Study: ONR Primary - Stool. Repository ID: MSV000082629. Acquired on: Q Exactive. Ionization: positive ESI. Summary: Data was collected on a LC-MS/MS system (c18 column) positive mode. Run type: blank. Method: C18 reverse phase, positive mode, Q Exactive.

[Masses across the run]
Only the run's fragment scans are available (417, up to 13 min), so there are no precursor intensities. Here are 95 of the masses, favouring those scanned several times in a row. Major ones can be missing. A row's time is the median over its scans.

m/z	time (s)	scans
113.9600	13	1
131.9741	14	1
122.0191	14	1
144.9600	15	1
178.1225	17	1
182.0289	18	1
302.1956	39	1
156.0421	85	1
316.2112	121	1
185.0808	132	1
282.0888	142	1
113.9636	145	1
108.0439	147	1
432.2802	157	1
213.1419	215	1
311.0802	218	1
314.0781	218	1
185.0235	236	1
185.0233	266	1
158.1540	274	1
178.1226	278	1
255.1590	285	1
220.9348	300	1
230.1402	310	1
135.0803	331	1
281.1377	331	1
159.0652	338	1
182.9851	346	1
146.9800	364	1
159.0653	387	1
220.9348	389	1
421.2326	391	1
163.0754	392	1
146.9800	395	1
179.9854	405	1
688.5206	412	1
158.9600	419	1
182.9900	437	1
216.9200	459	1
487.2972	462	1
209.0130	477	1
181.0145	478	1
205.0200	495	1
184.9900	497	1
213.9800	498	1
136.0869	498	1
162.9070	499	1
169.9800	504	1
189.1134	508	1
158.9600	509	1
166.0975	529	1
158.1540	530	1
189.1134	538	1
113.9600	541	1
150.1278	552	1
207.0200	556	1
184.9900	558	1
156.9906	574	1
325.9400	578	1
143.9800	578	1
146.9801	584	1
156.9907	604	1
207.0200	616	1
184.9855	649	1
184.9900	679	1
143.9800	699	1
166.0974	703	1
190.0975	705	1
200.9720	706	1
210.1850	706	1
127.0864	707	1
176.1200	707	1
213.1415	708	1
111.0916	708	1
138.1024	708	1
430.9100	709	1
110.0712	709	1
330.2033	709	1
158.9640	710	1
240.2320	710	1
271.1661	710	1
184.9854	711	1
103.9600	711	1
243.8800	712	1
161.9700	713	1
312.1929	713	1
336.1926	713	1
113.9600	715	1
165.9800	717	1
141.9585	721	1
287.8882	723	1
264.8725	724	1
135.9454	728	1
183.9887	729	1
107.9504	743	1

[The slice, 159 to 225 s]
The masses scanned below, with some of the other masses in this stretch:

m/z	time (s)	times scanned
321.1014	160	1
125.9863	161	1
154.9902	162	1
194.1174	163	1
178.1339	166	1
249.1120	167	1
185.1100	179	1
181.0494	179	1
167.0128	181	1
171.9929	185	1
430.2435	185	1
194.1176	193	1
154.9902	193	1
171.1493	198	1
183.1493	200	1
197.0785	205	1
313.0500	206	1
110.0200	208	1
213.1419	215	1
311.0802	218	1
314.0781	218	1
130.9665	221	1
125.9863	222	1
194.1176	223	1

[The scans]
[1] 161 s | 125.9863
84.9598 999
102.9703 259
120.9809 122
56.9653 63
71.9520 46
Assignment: Reads as calcium adduct ion (CaC3H4NO2+). (p = 0.65)

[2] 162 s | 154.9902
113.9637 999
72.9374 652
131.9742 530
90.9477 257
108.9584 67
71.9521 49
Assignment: Reads as inorganic or metal-containing ion. (p = 0.80)

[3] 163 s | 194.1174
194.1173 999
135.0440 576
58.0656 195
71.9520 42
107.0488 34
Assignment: Likely formula C11H16NO2 ([M]+, ion C11H16NO2+). (p = 0.88).
Peak formulas, by exact mass: 194.1173 C11H16NO2+ precursor | 135.0440 C8H7O2+ | 107.0488 C7H7O+ | 58.0656 C3H8N+
Possible structures for C11H16NO2 [M]+ (probability): (4-carboxyphenyl)methyl-trimethylazanium, C[N+](C)(C)Cc1ccc(C(=O)O)cc1, p=0.53 | (3-carboxyphenyl)methyl-trimethylazanium, C[N+](C)(C)Cc1cccc(C(=O)O)c1, p=0.06 | not listed, p=0.41

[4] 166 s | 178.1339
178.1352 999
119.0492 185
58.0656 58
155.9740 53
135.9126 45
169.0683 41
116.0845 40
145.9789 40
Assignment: Ion formula probably C10H16N3+. A better scan would help confirm this.

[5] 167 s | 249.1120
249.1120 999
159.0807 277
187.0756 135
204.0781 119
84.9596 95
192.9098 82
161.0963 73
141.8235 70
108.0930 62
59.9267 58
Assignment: The ion is C14H17O4+. A better scan would help confirm this. (p = 0.98).
Peak formulas, by exact mass: 249.1120 C14H17O4+ precursor | 204.0781 C12H12O3+• | 187.0756 C12H11O2+ | 161.0963 C11H13O+ | 159.0807 C11H11O+

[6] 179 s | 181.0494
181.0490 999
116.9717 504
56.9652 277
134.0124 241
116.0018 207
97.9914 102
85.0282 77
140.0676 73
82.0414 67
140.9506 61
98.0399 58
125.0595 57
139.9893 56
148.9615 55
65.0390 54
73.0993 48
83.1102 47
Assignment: The ion is C9H9O4+. A better scan would help confirm this. Some main peaks are unassigned, so the spectrum may be mixed.

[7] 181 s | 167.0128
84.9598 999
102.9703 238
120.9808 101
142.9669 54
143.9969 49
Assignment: Reads as inorganic or metal-containing ion. (p = 0.80)

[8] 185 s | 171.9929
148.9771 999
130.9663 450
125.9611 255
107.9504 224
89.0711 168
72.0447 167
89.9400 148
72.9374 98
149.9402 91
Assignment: Reads as inorganic or metal-containing ion. (p = 0.80)

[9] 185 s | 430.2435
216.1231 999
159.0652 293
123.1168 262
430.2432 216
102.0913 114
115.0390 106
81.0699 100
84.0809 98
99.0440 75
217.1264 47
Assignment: [M+H]+ of C21H35NO8, probably COC(=O)CCC(=O)OCCN1C(C)(C)CC(OC(=O)CCC(=O)OC)CC1(C)C. (p = 0.78). Likely class: Carboxylic acids and derivatives.
Peak formulas, by exact mass: 430.2432 C21H36NO8+ precursor | 216.1231 C10H18NO4+ | 159.0652 C7H11O4+ (piece *CCOC(=O)CCC(=O)OC) | 123.1168 C9H15+ | 115.0390 C5H7O3+ (piece *C(=O)CCC(=O)OC) | 102.0913 C5H12NO+ | 99.0440 C5H7O2+ | 84.0809 C5H10N+ tetrahydropyridinium (piperidine type) | 81.0699 C6H9+
Possible structures for C21H35NO8 [M+H]+ (probability): COC(=O)CCC(=O)OCCN1C(C)(C)CC(OC(=O)CCC(=O)OC)CC1(C)C, p=0.78 | not listed, p=0.22

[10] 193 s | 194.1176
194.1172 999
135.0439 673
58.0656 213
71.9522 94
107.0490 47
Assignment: Likely formula C11H16NO2 ([M]+, ion C11H16NO2+). (p = 0.88).
Peak formulas, by exact mass: 194.1172 C11H16NO2+ precursor | 135.0439 C8H7O2+ | 107.0490 C7H7O+ | 58.0656 C3H8N+
Possible structures for C11H16NO2 [M]+ (probability): (4-carboxyphenyl)methyl-trimethylazanium, C[N+](C)(C)Cc1ccc(C(=O)O)cc1, p=0.53 | (3-carboxyphenyl)methyl-trimethylazanium, C[N+](C)(C)Cc1cccc(C(=O)O)c1, p=0.06 | not listed, p=0.41

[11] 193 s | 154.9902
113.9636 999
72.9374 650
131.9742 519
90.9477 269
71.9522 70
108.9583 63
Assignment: Reads as inorganic or metal-containing ion. (p = 0.80)

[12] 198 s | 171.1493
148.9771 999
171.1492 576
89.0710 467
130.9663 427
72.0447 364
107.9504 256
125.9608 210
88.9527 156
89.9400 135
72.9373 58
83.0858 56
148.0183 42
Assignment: Ion formula probably C9H19N2O+. Some main peaks are unassigned, so the spectrum may be mixed.

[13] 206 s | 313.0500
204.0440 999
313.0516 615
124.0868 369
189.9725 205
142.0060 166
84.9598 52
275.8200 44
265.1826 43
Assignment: [M+H]+ of C12H13ClN4O2S; best candidate, uncertain: Cc1cc(C)nc(NS(=O)(=O)c2ccc(N)c(Cl)c2)n1. (p = 0.53). Likely class: Benzene and substituted derivatives.
Peak formulas, by exact mass: 313.0516 C12H14ClN4O2S+ precursor | 204.0440 C11H9ClN2+• | 189.9725 C6H5ClNO2S+ | 124.0868 C6H10N3+
Possible structures for C12H13ClN4O2S [M+H]+ (probability): Cc1cc(C)nc(NS(=O)(=O)c2ccc(N)c(Cl)c2)n1, p=0.53 | Cc1cc(C)nc(NS(=O)(=O)c2ccc(N)cc2Cl)n1, p=0.16 | Cc1cc(C)nc(NS(=O)(=O)c2ccc(NCl)cc2)n1, p=0.04 | not listed, p=0.27

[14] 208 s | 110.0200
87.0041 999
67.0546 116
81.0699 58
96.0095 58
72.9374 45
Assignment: No confident match or formula.

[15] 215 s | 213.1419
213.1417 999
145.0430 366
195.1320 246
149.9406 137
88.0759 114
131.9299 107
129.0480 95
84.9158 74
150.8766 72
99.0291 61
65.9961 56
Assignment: Losses from the precursor: H2O to 195.1320.

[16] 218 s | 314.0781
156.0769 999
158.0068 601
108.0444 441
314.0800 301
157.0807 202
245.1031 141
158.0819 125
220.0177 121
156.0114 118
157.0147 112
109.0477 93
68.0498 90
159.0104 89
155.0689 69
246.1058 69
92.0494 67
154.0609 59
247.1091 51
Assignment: No confident match or formula.

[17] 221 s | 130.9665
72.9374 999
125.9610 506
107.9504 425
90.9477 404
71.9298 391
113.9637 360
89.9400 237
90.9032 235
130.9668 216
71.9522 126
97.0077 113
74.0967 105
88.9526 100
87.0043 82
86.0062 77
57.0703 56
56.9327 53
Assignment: Reads as inorganic or metal-containing ion. (p = 0.80)

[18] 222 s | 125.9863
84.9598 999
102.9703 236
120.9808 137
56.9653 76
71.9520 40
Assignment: Reads as calcium adduct ion (CaC3H4NO2+). (p = 0.65)

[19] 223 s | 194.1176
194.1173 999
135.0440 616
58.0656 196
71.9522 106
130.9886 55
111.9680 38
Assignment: Likely formula C11H16NO2 ([M]+, ion C11H16NO2+). (p = 0.80).
Peak formulas, by exact mass: 194.1173 C11H16NO2+ precursor | 135.0440 C8H7O2+ | 58.0656 C3H8N+
Possible structures for C11H16NO2 [M]+ (probability): (4-carboxyphenyl)methyl-trimethylazanium, C[N+](C)(C)Cc1ccc(C(=O)O)cc1, p=0.48 | (3-carboxyphenyl)methyl-trimethylazanium, C[N+](C)(C)Cc1cccc(C(=O)O)c1, p=0.03 | not listed, p=0.49

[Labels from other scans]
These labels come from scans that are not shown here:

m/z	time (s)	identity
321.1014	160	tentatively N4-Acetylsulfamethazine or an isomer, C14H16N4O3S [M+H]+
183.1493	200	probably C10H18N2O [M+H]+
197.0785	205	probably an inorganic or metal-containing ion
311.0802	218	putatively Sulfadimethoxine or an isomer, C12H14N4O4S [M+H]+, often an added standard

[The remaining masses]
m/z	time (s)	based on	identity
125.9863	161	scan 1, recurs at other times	probably a calcium adduct ion (perhaps background, or a peak's tail)
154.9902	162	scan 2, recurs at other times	probably an inorganic or metal-containing ion (perhaps background, or a peak's tail)
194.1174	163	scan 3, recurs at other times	probably C11H16NO2 [M]+ (perhaps background, or a peak's tail)
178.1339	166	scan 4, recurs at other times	tentatively C10H16N3+ (perhaps background, or a peak's tail)
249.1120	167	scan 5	probably C14H17O4+
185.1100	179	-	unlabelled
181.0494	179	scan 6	probably C9H9O4+ (the spectrum may be mixed)
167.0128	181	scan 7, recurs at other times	probably an inorganic or metal-containing ion (perhaps background, or a peak's tail)
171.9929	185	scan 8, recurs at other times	probably an inorganic or metal-containing ion (perhaps background, or a peak's tail)
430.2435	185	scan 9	likely COC(=O)CCC(=O)OCCN1C(C)(C)CC(OC(=O)CCC(=O)OC)CC1(C)C, C21H35NO8 [M+H]+, usually a lab contaminant
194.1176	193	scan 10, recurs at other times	probably C11H16NO2 [M]+ (perhaps background, or a peak's tail)
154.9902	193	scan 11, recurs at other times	probably an inorganic or metal-containing ion (perhaps background, or a peak's tail)
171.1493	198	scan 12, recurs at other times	tentatively C9H19N2O+ (the spectrum may be mixed) (perhaps background, or a peak's tail)
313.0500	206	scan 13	tentatively Cc1cc(C)nc(NS(=O)(=O)c2ccc(N)c(Cl)c2)n1, C12H13ClN4O2S [M+H]+, often an added standard
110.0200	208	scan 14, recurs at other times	unlabelled (perhaps background, or a peak's tail)
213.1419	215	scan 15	unlabelled
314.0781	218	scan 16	unlabelled
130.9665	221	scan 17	probably an inorganic or metal-containing ion
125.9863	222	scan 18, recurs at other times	probably a calcium adduct ion (perhaps background, or a peak's tail)
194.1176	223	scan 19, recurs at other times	probably C11H16NO2 [M]+ (perhaps background, or a peak's tail)